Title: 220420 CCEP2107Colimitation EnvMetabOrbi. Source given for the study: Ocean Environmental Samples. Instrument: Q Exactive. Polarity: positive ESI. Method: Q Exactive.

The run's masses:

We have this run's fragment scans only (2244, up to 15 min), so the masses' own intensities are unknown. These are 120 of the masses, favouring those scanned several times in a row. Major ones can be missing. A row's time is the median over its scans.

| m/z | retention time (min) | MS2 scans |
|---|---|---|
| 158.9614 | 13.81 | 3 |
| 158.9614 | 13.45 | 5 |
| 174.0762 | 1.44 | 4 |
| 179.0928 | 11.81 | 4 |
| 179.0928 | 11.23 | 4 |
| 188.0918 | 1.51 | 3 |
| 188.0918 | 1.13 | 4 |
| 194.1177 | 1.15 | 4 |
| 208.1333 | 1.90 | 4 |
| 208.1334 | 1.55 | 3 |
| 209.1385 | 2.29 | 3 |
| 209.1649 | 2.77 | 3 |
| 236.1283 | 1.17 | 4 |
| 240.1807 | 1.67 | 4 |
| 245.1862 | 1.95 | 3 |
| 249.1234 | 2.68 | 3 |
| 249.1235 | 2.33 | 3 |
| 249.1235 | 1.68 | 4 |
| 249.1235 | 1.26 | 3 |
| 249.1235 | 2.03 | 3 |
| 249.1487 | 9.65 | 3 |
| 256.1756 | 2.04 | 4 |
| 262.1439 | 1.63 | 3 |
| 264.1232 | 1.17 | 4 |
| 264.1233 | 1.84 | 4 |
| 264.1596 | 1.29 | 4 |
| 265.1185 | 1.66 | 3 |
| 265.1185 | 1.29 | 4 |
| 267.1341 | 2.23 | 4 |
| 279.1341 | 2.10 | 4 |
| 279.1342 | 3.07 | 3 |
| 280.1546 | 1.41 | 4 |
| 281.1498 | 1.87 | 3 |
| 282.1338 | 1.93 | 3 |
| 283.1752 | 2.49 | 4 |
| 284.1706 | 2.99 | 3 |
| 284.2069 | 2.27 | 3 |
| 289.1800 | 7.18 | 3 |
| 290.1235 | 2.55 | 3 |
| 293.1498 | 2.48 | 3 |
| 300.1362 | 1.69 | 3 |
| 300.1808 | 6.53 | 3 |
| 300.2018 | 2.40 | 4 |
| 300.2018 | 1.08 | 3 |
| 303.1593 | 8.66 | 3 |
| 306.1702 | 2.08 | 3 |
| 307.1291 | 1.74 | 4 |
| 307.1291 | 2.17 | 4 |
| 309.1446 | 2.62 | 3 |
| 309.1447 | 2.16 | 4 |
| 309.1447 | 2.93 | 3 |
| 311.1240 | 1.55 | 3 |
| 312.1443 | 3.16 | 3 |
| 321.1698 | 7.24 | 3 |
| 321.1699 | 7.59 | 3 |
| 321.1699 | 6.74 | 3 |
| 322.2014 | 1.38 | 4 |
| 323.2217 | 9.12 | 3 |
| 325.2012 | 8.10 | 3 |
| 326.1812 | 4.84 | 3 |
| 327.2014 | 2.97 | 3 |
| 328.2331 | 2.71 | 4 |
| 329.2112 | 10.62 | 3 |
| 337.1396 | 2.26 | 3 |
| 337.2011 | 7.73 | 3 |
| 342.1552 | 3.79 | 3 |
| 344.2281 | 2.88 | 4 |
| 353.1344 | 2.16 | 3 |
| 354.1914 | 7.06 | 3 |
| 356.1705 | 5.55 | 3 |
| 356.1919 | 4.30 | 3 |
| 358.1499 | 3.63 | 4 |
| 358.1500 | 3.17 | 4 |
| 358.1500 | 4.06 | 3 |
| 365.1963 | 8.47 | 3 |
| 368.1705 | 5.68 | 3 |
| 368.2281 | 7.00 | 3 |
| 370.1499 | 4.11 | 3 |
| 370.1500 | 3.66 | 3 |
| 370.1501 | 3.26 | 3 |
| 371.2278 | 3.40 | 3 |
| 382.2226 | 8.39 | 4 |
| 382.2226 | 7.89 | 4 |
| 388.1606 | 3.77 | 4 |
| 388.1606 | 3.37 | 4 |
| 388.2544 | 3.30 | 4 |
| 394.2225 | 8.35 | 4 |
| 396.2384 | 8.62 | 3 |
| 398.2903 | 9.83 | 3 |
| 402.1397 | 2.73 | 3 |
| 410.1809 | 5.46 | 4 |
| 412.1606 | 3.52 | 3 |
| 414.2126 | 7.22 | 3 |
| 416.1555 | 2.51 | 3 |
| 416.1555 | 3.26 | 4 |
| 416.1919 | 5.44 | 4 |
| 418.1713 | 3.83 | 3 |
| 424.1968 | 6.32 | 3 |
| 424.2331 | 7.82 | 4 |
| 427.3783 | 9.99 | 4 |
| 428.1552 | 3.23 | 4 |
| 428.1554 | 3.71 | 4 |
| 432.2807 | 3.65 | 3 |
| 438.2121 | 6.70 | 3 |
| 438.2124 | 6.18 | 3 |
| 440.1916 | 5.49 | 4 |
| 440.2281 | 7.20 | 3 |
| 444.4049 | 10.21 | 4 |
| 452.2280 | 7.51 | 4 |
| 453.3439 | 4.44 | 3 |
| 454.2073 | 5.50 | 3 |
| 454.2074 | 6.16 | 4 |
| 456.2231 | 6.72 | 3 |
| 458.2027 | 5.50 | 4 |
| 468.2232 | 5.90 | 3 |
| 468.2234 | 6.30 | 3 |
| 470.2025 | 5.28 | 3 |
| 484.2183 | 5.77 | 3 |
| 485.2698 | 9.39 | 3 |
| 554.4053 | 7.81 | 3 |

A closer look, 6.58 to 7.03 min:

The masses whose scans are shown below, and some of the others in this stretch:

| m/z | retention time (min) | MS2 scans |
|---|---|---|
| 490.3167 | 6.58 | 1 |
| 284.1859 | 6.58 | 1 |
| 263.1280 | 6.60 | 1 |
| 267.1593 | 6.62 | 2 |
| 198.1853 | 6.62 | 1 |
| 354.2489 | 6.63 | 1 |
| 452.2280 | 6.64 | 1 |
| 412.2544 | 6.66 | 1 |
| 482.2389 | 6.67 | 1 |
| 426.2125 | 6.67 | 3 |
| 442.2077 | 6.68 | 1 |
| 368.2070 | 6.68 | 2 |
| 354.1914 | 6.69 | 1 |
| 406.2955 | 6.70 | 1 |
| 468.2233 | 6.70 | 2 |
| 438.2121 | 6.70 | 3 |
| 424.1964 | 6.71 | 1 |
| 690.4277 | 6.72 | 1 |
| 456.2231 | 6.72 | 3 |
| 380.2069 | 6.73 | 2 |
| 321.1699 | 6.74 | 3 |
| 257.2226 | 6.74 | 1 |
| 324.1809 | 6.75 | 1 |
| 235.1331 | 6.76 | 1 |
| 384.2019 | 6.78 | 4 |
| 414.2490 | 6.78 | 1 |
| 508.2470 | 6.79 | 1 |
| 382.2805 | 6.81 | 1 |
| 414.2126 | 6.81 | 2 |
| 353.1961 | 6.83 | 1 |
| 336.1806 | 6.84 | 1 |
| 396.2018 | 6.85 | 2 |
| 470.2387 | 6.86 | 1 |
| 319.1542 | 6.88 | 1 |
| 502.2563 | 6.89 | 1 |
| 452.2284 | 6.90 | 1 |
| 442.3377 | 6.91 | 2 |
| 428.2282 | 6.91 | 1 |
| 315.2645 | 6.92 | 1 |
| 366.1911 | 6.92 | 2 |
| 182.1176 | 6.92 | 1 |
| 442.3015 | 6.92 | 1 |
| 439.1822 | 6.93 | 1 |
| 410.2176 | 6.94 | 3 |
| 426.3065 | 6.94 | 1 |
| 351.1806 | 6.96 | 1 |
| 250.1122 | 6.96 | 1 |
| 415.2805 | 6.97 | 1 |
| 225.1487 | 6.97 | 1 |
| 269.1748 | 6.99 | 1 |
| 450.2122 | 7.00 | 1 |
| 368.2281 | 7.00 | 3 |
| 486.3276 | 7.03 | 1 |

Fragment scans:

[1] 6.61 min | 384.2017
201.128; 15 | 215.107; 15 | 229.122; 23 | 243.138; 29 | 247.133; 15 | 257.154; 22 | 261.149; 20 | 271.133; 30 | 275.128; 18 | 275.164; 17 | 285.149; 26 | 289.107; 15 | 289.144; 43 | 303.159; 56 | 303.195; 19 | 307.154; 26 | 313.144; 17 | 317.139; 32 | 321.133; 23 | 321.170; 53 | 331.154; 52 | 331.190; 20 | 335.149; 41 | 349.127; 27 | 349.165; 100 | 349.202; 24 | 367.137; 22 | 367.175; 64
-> Likely formula C19H26O7 ([M+NH4]+, ion C19H30NO7+).
Annotated peaks:
  201.128 C14H17O+
  243.138 C16H19O2+
  247.133 C15H19O3+
  257.154 C17H21O2+
  261.149 C16H21O3+
  271.133 C17H19O3+
  275.128 C16H19O4+
  275.164 C17H23O3+
  285.149 C18H21O3+
  289.107 C16H17O5+
  289.144 C17H21O4+
  303.159 C18H23O4+
  307.154 C17H23O5+ loss of C2H7NO2
  313.144 C19H21O4+
  317.139 C18H21O5+
  321.133 C17H21O6+
  321.170 C18H25O5+ loss of CH5NO2
  331.154 C19H23O5+ loss of 2 H2O + NH3
  335.149 C18H23O6+
  349.165 C19H25O6+ loss of H2O + NH3
  367.175 C19H27O7+ loss of NH3

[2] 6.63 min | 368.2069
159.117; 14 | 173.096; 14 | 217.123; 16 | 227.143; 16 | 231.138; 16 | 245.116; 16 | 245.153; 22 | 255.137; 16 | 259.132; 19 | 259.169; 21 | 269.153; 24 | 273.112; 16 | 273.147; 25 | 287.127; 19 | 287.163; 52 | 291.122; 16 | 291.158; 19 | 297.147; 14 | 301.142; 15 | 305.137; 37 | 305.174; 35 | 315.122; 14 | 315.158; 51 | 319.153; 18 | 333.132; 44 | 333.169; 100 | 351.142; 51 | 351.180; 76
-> Likely formula C19H26O6 ([M+NH4]+, ion C19H30NO6+).

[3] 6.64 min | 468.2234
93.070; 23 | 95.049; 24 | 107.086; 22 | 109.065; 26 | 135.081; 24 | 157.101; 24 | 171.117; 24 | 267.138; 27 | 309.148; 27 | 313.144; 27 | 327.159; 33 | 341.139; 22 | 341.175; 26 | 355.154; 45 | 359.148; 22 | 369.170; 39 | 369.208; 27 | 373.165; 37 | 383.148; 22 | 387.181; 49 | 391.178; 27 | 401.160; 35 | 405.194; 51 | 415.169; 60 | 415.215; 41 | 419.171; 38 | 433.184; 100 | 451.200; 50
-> Likely formula C23H30O9 ([M+NH4]+, ion C23H34NO9+).
Annotated peaks:
  93.070 C7H9+
  95.049 C6H7O+
  107.086 C8H11+
  109.065 C7H9O+
  135.081 C9H11O+
  157.101 C12H13+
  171.117 C13H15+
  309.148 C20H21O3+
  327.159 C20H23O4+
  341.139 C20H21O5+
  341.175 C21H25O4+
  355.154 C21H23O5+
  359.148 C20H23O6+
  369.170 C22H25O5+
  373.165 C21H25O6+
  387.181 C22H27O6+
  401.160 C22H25O7+
  419.171 C22H27O8+

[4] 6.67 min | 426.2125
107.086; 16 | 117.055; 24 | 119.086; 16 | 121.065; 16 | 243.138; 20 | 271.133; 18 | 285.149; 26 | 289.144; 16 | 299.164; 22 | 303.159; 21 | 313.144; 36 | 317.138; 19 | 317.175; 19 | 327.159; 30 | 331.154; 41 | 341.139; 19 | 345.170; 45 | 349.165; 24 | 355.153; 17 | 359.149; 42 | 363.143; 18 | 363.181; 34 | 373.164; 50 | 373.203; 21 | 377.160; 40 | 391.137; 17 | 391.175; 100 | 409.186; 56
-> Likely formula C21H28O8 ([M+NH4]+, ion C21H32NO8+).
Annotated peaks:
  107.086 C8H11+
  117.055 C5H9O3+
  119.086 C9H11+
  121.065 C8H9O+
  243.138 C16H19O2+
  285.149 C18H21O3+
  289.144 C17H21O4+
  299.164 C19H23O3+
  303.159 C18H23O4+
  313.144 C19H21O4+
  317.138 C18H21O5+
  317.175 C19H25O4+
  327.159 C20H23O4+
  331.154 C19H23O5+
  341.139 C20H21O5+
  345.170 C20H25O5+
  349.165 C19H25O6+ loss of C2H7NO2
  355.153 C21H23O5+
  359.149 C20H23O6+
  363.181 C20H27O6+ loss of CH5NO2
  373.164 C21H25O6+ loss of 2 H2O + NH3
  377.160 C20H25O7+
  391.175 C21H27O7+ loss of H2O + NH3
  409.186 C21H29O8+ loss of NH3

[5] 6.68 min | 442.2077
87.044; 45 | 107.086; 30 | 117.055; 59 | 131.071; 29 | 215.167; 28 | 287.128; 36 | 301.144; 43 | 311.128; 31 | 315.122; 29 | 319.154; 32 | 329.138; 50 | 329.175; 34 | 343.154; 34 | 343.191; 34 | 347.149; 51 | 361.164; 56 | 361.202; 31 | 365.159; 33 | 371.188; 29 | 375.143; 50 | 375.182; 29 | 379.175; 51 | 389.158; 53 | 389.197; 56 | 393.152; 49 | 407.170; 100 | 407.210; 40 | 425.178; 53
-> Ion formula C21H32NO9+; adduct and structure open.
Annotated peaks:
  87.044 C4H7O2+
  107.086 C8H11+
  117.055 C5H9O3+
  131.071 C6H11O3+
  215.167 C15H21N+•
  301.144 C18H21O4+
  311.128 C19H19O4+
  315.122 C18H19O5+
  319.154 C18H23O5+
  329.138 C19H21O5+
  329.175 C20H25O4+
  343.154 C20H23O5+
  347.149 C19H23O6+
  361.164 C20H25O6+
  365.159 C19H25O7+ loss of C2H7NO2
  375.143 C20H23O7+
  379.175 C20H27O7+ loss of CH5NO2
  407.170 C21H27O8+ loss of H2O + NH3

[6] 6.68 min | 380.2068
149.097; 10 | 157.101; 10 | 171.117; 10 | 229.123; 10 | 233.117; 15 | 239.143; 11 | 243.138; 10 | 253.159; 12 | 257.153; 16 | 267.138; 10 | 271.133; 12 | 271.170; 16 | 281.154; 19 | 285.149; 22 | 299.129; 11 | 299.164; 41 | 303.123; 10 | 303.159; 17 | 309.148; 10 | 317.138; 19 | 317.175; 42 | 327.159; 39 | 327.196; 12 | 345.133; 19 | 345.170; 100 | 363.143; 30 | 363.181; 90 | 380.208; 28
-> Likely formula C20H26O6 ([M+NH4]+, ion C20H30NO6+).
Annotated peaks:
  149.097 C10H13O+
  157.101 C12H13+
  171.117 C13H15+
  229.123 C15H17O2+
  233.117 C14H17O3+
  239.143 C17H19O+
  243.138 C16H19O2+
  253.159 C18H21O+
  257.153 C17H21O2+
  267.138 C18H19O2+
  271.133 C17H19O3+
  271.170 C18H23O2+
  281.154 C19H21O2+
  285.149 C18H21O3+
  299.129 C18H19O4+
  299.164 C19H23O3+
  303.123 C17H19O5+
  303.159 C18H23O4+ loss of C2H7NO2
  309.148 C20H21O3+
  317.138 C18H21O5+
  317.175 C19H25O4+ loss of CH5NO2
  327.159 C20H23O4+ loss of 2 H2O + NH3
  345.170 C20H25O5+ loss of H2O + NH3
  363.181 C20H27O6+ loss of NH3
  380.208 C20H30NO6+ precursor

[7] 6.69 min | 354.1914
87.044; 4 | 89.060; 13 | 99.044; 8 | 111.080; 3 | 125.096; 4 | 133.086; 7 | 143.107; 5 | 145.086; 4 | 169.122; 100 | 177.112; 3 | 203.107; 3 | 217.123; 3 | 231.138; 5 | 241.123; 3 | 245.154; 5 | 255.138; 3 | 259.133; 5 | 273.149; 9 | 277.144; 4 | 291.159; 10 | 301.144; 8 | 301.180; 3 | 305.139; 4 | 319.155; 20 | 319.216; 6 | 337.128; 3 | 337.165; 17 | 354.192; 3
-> Likely formula C18H24O6 ([M+NH4]+, ion C18H28NO6+).
Annotated peaks:
  89.060 C4H9O2+
  99.044 C5H7O2+
  133.086 C6H13O3+
  143.107 C8H15O2+
  145.086 C7H13O3+
  169.122 C10H17O2+
  231.138 C15H19O2+
  245.154 C16H21O2+
  259.133 C16H19O3+
  273.149 C17H21O3+
  291.159 C17H23O4+ loss of CH5NO2
  301.144 C18H21O4+ loss of 2 H2O + NH3
  319.155 C18H23O5+ loss of H2O + NH3
  337.165 C18H25O6+ loss of NH3
  354.192 C18H28NO6+ precursor

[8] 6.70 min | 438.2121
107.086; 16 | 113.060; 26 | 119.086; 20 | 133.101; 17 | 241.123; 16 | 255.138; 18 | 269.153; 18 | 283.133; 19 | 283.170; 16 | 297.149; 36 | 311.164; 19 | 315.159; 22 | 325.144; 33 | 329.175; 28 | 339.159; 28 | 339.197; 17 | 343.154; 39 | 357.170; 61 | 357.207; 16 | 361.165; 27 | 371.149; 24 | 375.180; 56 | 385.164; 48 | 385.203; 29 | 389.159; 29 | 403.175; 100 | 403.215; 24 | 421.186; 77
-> Likely formula C22H28O8 ([M+NH4]+, ion C22H32NO8+).
Annotated peaks:
  107.086 C8H11+
  113.060 C6H9O2+
  119.086 C9H11+
  133.101 C10H13+
  241.123 C16H17O2+
  255.138 C17H19O2+
  269.153 C18H21O2+
  283.170 C19H23O2+
  297.149 C19H21O3+
  311.164 C20H23O3+
  315.159 C19H23O4+
  325.144 C20H21O4+
  329.175 C20H25O4+
  339.159 C21H23O4+
  343.154 C20H23O5+
  357.170 C21H25O5+
  361.165 C20H25O6+ loss of C2H7NO2
  371.149 C21H23O6+
  375.180 C21H27O6+ loss of CH5NO2
  385.164 C22H25O6+ loss of 2 H2O + NH3
  389.159 C21H25O7+
  403.175 C22H27O7+ loss of H2O + NH3
  421.186 C22H29O8+ loss of NH3

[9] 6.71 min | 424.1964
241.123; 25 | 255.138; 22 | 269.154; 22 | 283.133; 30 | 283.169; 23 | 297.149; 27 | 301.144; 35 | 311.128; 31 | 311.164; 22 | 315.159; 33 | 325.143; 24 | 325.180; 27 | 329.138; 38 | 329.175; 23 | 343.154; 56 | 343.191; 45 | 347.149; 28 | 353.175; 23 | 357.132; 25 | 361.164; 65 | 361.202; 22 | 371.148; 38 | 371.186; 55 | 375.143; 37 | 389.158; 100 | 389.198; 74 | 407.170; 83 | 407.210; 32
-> Likely formula C21H26O8 ([M+NH4]+, ion C21H30NO8+).
Annotated peaks:
  241.123 C16H17O2+
  255.138 C17H19O2+
  269.154 C18H21O2+
  283.133 C18H19O3+
  283.169 C19H23O2+
  297.149 C19H21O3+
  301.144 C18H21O4+
  311.128 C19H19O4+
  311.164 C20H23O3+
  315.159 C19H23O4+
  325.143 C20H21O4+
  329.138 C19H21O5+
  329.175 C20H25O4+ loss of CH5NO4
  343.154 C20H23O5+
  347.149 C19H23O6+ loss of C2H7NO2
  361.164 C20H25O6+ loss of CH5NO2
  375.143 C20H23O7+
  407.170 C21H27O8+ loss of NH3

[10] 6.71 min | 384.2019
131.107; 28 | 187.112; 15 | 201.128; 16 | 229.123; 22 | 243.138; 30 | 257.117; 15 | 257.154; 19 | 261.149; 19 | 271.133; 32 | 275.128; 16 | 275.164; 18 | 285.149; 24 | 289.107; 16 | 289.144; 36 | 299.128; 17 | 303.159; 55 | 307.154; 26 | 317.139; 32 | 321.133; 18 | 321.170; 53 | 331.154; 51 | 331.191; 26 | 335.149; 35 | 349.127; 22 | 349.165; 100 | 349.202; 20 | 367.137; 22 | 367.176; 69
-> Likely formula C19H26O7 ([M+NH4]+, ion C19H30NO7+).
Annotated peaks:
  131.107 C7H15O2+
  187.112 C13H15O+
  201.128 C14H17O+
  243.138 C16H19O2+
  257.117 C16H17O3+
  257.154 C17H21O2+
  261.149 C16H21O3+
  271.133 C17H19O3+
  275.128 C16H19O4+
  275.164 C17H23O3+
  285.149 C18H21O3+
  289.107 C16H17O5+
  289.144 C17H21O4+
  299.128 C18H19O4+
  303.159 C18H23O4+
  307.154 C17H23O5+ loss of C2H7NO2
  317.139 C18H21O5+
  321.133 C17H21O6+
  321.170 C18H25O5+ loss of CH5NO2
  331.154 C19H23O5+ loss of 2 H2O + NH3
  335.149 C18H23O6+
  349.165 C19H25O6+ loss of H2O + NH3
  367.176 C19H27O7+ loss of NH3

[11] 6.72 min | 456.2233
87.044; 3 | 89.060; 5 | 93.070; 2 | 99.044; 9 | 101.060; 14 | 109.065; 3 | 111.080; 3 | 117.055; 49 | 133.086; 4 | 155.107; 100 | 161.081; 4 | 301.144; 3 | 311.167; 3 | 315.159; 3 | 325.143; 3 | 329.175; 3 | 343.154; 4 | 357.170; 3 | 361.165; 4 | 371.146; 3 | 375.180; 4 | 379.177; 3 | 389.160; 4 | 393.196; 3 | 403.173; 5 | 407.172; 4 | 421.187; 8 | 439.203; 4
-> Likely formula C22H30O9 ([M+NH4]+, ion C22H34NO9+).
Annotated peaks:
  89.060 C4H9O2+
  99.044 C5H7O2+
  101.060 C5H9O2+
  117.055 C5H9O3+
  133.086 C6H13O3+
  155.107 C9H15O2+
  361.165 C20H25O6+
  375.180 C21H27O6+
  421.187 C22H29O8+ loss of H2O + NH3

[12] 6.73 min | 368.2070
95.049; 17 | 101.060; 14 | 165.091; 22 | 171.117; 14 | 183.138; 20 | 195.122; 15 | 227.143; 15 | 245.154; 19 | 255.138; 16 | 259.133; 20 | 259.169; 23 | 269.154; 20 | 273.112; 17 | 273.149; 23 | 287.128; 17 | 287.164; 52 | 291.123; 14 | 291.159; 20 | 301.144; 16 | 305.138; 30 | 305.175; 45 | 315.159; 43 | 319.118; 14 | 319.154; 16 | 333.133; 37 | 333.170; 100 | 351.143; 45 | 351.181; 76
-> Likely formula C19H26O6 ([M+NH4]+, ion C19H30NO6+).
Annotated peaks:
  95.049 C6H7O+
  101.060 C5H9O2+
  165.091 C10H13O2+
  171.117 C13H15+
  183.138 C11H19O2+
  227.143 C16H19O+
  245.154 C16H21O2+
  255.138 C17H19O2+
  259.133 C16H19O3+
  259.169 C17H23O2+
  269.154 C18H21O2+
  273.112 C16H17O4+
  273.149 C17H21O3+
  287.128 C17H19O4+
  287.164 C18H23O3+
  291.123 C16H19O5+
  291.159 C17H23O4+ loss of C2H7NO2
  301.144 C18H21O4+
  305.138 C17H21O5+
  305.175 C18H25O4+ loss of CH5NO2
  315.159 C19H23O4+ loss of 2 H2O + NH3
  319.154 C18H23O5+
  333.170 C19H25O5+ loss of H2O + NH3
  351.181 C19H27O6+ loss of NH3

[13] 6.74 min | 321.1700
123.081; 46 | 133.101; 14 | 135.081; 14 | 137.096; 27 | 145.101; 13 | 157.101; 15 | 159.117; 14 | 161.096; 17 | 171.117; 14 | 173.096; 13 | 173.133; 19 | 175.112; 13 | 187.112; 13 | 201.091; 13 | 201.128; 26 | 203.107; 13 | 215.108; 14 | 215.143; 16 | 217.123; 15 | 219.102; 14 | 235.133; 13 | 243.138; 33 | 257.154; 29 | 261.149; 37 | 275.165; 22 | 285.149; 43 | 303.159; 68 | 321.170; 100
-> Ion formula C18H25O5+; adduct and structure open.
Annotated peaks:
  123.081 C8H11O+
  133.101 C10H13+
  135.081 C9H11O+
  137.096 C9H13O+
  145.101 C11H13+
  157.101 C12H13+
  159.117 C12H15+
  161.096 C11H13O+
  171.117 C13H15+
  173.096 C12H13O+
  173.133 C13H17+
  175.112 C12H15O+
  187.112 C13H15O+
  201.091 C13H13O2+
  201.128 C14H17O+
  203.107 C13H15O2+
  215.108 C14H15O2+
  215.143 C15H19O+
  217.123 C14H17O2+
  219.102 C13H15O3+
  235.133 C14H19O3+ loss of C4H6O2
  243.138 C16H19O2+ loss of C2H6O3
  257.154 C17H21O2+ loss of CH2O2 + H2O
  261.149 C16H21O3+ loss of C2H4O2
  275.165 C17H23O3+ loss of CH2O2
  285.149 C18H21O3+ loss of 2 H2O
  303.159 C18H23O4+ loss of H2O
  321.170 C18H25O5+ precursor

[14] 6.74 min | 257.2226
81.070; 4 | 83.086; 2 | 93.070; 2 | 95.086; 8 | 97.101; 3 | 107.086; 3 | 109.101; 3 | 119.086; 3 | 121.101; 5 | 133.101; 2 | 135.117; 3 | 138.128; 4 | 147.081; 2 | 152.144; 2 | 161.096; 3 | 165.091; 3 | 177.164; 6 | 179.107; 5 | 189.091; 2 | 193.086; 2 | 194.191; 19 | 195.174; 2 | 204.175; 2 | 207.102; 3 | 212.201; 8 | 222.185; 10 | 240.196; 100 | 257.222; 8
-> Likely formula C14H28N2O2 ([M+H]+, ion C14H29N2O2+). Class: Fatty Acyls.
Annotated peaks:
  81.070 C6H9+
  95.086 C7H11+
  121.101 C9H13+
  177.164 C13H21+
  194.191 C13H24N+ loss of CH5NO2
  212.201 C13H26NO+ loss of CH3NO
  222.185 C14H24NO+ loss of H2O + NH3
  240.196 C14H26NO2+ loss of NH3
  257.222 C14H29N2O2+ precursor
Candidates, with the chance of each:
  tetradecanediamide, NC(=O)CCCCCCCCCCCCC(N)=O as [M+H]+: 0.44
  13-cyanotridecanoic acid, N#CCCCCCCCCCCCCC(=O)O as [M+NH4]+: 0.07
  not listed: 0.49

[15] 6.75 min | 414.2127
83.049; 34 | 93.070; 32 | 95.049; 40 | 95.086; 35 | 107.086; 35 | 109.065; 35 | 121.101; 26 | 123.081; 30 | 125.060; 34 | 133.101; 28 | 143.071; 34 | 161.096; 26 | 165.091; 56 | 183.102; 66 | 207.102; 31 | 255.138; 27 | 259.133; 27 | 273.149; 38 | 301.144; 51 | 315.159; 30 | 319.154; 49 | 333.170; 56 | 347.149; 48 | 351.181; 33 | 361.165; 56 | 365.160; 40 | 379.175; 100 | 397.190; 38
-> Likely formula C20H28O8 ([M+NH4]+, ion C20H32NO8+).
Annotated peaks:
  83.049 C5H7O+
  93.070 C7H9+
  95.049 C6H7O+
  95.086 C7H11+
  107.086 C8H11+
  109.065 C7H9O+
  121.101 C9H13+
  123.081 C8H11O+
  125.060 C7H9O2+
  133.101 C10H13+
  143.071 C7H11O3+
  161.096 C11H13O+
  165.091 C10H13O2+
  183.102 C10H15O3+
  207.102 C12H15O3+
  255.138 C17H19O2+
  273.149 C17H21O3+
  301.144 C18H21O4+
  315.159 C19H23O4+
  319.154 C18H23O5+
  333.170 C19H25O5+
  347.149 C19H23O6+
  351.181 C19H27O6+ loss of CH5NO2
  361.165 C20H25O6+ loss of 2 H2O + NH3
  365.160 C19H25O7+
  379.175 C20H27O7+ loss of H2O + NH3

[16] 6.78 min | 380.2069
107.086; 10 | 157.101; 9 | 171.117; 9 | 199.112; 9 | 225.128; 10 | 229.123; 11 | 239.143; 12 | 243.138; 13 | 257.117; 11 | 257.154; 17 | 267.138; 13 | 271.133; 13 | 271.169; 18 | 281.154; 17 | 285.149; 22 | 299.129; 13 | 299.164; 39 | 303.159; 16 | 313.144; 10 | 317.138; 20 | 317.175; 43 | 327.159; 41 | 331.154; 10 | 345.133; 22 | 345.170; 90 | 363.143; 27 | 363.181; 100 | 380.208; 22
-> Likely formula C20H26O6 ([M+NH4]+, ion C20H30NO6+).
Annotated peaks:
  107.086 C8H11+
  157.101 C12H13+
  171.117 C13H15+
  199.112 C14H15O+
  229.123 C15H17O2+
  239.143 C17H19O+
  243.138 C16H19O2+
  257.154 C17H21O2+
  267.138 C18H19O2+
  271.133 C17H19O3+
  271.169 C18H23O2+
  281.154 C19H21O2+
  285.149 C18H21O3+
  299.129 C18H19O4+
  299.164 C19H23O3+
  303.159 C18H23O4+ loss of C2H7NO2
  313.144 C19H21O4+
  317.138 C18H21O5+
  317.175 C19H25O4+ loss of CH5NO2
  327.159 C20H23O4+ loss of 2 H2O + NH3
  331.154 C19H23O5+
  345.170 C20H25O5+ loss of H2O + NH3
  363.181 C20H27O6+ loss of NH3
  380.208 C20H30NO6+ precursor

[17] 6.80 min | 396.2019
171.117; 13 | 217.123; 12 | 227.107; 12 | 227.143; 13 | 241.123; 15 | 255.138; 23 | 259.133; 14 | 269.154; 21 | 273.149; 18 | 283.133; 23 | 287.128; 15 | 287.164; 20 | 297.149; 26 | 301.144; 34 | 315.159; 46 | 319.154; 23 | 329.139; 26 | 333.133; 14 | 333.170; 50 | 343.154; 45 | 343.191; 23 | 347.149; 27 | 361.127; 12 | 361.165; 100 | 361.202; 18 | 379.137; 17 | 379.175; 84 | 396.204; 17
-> Likely formula C20H26O7 ([M+NH4]+, ion C20H30NO7+).
Annotated peaks:
  171.117 C13H15+
  217.123 C14H17O2+
  227.143 C16H19O+
  255.138 C17H19O2+
  259.133 C16H19O3+
  269.154 C18H21O2+
  273.149 C17H21O3+
  283.133 C18H19O3+
  287.128 C17H19O4+
  287.164 C18H23O3+
  297.149 C19H21O3+
  301.144 C18H21O4+
  315.159 C19H23O4+
  319.154 C18H23O5+ loss of C2H7NO2
  329.139 C19H21O5+
  333.133 C18H21O6+
  333.170 C19H25O5+ loss of CH5NO2
  343.154 C20H23O5+ loss of 2 H2O + NH3
  347.149 C19H23O6+
  361.165 C20H25O6+ loss of H2O + NH3
  379.175 C20H27O7+ loss of NH3
  396.204 C20H30NO7+ precursor

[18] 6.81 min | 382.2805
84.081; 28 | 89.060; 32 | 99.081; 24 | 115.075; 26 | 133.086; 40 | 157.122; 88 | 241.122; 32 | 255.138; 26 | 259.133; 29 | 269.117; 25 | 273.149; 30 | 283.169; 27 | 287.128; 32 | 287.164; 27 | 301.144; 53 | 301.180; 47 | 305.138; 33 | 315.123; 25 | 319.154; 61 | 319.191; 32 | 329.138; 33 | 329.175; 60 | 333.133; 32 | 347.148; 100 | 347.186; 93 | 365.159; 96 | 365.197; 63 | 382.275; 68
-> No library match. Formula: undetermined. By mass alone: 157.122 C9H17O2+, 133.086 C6H13O3+, 115.075 C6H11O2+, 99.081 C6H11O+, 89.060 C4H9O2+, 84.081 C5H10N+. Often a marker: 133.086 (polyethylene glycol unit), 89.060 (polyethylene glycol unit), 84.081 (lysine or pipecolate immonium); isomers are possible.

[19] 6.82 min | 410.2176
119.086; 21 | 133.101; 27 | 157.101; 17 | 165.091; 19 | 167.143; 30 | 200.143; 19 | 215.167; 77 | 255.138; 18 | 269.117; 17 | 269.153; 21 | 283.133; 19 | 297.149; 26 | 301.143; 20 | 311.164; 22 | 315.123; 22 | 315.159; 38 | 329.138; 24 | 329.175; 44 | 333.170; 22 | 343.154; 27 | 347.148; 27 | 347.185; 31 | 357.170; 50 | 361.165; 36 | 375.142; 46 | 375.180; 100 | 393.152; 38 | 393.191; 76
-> Ion formula C21H32NO7+; adduct and structure open.
Annotated peaks:
  119.086 C9H11+
  133.101 C10H13+
  157.101 C12H13+
  165.091 C10H13O2+
  167.143 C11H19O+
  200.143 C14H18N+
  215.167 C15H21N+•
  269.153 C18H21O2+
  283.133 C18H19O3+
  297.149 C19H21O3+
  301.143 C18H21O4+
  311.164 C20H23O3+
  315.123 C18H19O5+
  315.159 C19H23O4+
  329.138 C19H21O5+
  329.175 C20H25O4+
  333.170 C19H25O5+ loss of C2H7NO2
  343.154 C20H23O5+
  347.185 C20H27O5+ loss of CH5NO2
  357.170 C21H25O5+ loss of 2 H2O + NH3
  361.165 C20H25O6+
  375.180 C21H27O6+ loss of H2O + NH3
  393.191 C21H29O7+ loss of NH3

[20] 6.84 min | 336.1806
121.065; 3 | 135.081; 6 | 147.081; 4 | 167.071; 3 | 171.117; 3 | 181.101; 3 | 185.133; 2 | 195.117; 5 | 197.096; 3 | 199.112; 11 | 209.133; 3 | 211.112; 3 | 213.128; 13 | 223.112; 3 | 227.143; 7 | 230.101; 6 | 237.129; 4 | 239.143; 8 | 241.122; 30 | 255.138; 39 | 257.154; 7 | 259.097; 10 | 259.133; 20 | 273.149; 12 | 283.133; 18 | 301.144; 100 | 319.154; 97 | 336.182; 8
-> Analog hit: Psilostachyin B | C=C1C(=O)OC2C1CCC(C)=C1CCC(=O)OC12C | [M+NH4]+ | delta +56.0262 | +C3H4O. Ion C18H26NO5+, neutral C18H22O5. The link is tentative.
Annotated peaks:
  121.065 C8H9O+
  135.081 C9H11O+
  147.081 C10H11O+
  171.117 C13H15+
  199.112 C14H15O+
  211.112 C15H15O+
  213.128 C15H17O+
  227.143 C16H19O+
  241.122 C16H17O2+
  255.138 C17H19O2+
  257.154 C17H21O2+ loss of CH5NO3
  259.097 C15H15O4+
  259.133 C16H19O3+ loss of C2H7NO2
  273.149 C17H21O3+ loss of CH5NO2
  283.133 C18H19O3+ loss of 2 H2O + NH3
  301.144 C18H21O4+ loss of H2O + NH3
  319.154 C18H23O5+ loss of NH3
  336.182 C18H26NO5+ precursor

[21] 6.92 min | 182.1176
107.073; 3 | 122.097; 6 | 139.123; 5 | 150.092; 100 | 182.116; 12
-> Likely formula C10H15NO2 ([M+H]+, ion C10H16NO2+). Class: Pyridines and derivatives.
Annotated peaks:
  122.097 C8H12N+ loss of C2H4O2
  150.092 C9H12NO+ loss of CH4O
  182.116 C10H16NO2+ precursor

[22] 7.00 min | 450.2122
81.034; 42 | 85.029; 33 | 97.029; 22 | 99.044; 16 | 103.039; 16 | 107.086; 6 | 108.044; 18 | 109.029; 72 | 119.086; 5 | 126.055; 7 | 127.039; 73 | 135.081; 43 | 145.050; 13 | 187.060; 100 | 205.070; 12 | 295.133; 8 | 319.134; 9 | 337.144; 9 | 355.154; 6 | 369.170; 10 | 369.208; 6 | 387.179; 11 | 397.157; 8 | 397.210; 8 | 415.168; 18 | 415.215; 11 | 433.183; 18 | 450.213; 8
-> Likely formula C23H28O8 ([M+NH4]+, ion C23H32NO8+).
Annotated peaks:
  81.034 C5H5O+
  85.029 C4H5O2+
  97.029 C5H5O2+
  99.044 C5H7O2+
  103.039 C4H7O3+
  107.086 C8H11+
  109.029 C6H5O2+
  119.086 C9H11+
  127.039 C6H7O3+
  135.081 C9H11O+
  145.050 C6H9O4+
  187.060 C8H11O5+
  205.070 C8H13O6+
  337.144 C21H21O4+
  355.154 C21H23O5+
  369.170 C22H25O5+
  450.213 C23H32NO8+ precursor

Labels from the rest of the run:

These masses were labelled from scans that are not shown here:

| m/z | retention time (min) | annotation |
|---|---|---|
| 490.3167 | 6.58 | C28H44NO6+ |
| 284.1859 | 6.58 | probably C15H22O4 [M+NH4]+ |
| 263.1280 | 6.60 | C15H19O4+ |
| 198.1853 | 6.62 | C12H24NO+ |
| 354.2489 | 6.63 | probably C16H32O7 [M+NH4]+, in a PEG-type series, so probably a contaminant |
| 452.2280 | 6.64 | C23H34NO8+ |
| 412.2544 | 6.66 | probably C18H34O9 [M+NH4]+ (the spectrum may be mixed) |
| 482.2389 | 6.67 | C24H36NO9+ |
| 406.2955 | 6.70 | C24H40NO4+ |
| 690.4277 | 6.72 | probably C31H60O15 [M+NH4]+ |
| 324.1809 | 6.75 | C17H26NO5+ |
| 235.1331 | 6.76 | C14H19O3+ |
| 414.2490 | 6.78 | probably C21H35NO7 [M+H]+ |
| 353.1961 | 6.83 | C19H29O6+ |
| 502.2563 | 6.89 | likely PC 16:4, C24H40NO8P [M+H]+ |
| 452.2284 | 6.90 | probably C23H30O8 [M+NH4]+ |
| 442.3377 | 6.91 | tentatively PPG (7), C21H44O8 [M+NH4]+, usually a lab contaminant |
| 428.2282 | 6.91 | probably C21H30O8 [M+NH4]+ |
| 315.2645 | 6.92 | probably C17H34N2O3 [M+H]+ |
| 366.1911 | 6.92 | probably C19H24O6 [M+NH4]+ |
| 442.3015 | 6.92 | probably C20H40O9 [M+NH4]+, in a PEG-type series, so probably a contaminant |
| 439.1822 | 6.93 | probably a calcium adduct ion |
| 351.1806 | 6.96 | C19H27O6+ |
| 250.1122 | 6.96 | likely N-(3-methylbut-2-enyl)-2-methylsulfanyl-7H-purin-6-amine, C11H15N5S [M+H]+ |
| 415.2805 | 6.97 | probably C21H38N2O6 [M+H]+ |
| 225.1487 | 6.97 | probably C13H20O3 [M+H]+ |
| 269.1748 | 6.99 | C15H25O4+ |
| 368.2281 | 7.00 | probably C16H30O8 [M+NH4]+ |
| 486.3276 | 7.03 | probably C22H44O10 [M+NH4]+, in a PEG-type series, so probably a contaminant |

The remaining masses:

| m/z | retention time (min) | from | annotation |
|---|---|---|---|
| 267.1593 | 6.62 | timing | probably [M+H]+ of the molecule that gives 284.1859 (C15H22O4) |
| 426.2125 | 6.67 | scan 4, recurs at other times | probably C21H28O8 [M+NH4]+ (perhaps background, or a peak's tail) |
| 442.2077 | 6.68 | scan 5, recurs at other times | C21H32NO9+ (perhaps background, or a peak's tail) |
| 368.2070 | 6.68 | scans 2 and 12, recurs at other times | probably C19H26O6 [M+NH4]+ (perhaps background, or a peak's tail) |
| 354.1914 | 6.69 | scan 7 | probably C18H24O6 [M+NH4]+ |
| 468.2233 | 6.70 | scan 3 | probably C23H30O9 [M+NH4]+ |
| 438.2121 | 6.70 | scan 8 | probably C22H28O8 [M+NH4]+ |
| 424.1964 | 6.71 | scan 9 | probably C21H26O8 [M+NH4]+ |
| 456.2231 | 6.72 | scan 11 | probably C22H30O9 [M+NH4]+ |
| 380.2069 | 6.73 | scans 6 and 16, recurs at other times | probably C20H26O6 [M+NH4]+ (perhaps background, or a peak's tail) |
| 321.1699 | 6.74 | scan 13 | C18H25O5+ |
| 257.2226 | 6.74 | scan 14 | probably C14H28N2O2 [M+H]+ |
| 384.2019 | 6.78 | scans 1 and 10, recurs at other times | probably C19H26O7 [M+NH4]+ (perhaps background, or a peak's tail) |
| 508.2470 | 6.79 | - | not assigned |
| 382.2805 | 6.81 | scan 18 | not assigned |
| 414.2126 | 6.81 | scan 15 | probably C20H28O8 [M+NH4]+ |
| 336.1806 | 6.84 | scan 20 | probably C18H22O5 [M+NH4]+ |
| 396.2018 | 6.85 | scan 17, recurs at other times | probably C20H26O7 [M+NH4]+ (perhaps background, or a peak's tail) |
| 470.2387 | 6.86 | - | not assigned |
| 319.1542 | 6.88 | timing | probably [M+H]+ of the molecule that gives 336.1806 (C18H22O5) |
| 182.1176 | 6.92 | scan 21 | probably C10H15NO2 [M+H]+ |
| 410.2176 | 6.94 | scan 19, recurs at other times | C21H32NO7+ (perhaps background, or a peak's tail) |
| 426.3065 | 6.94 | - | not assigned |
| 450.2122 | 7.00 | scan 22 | probably C23H28O8 [M+NH4]+ |

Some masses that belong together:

- At 6.58 min, 2 masses probably come from one molecule, C15H22O4: 284.1859 [M+NH4]+ and 267.1593 [M+H]+.
- At 6.84 min, 2 masses probably come from one molecule, C18H22O5: 336.1806 [M+NH4]+ and 319.1542 [M+H]+.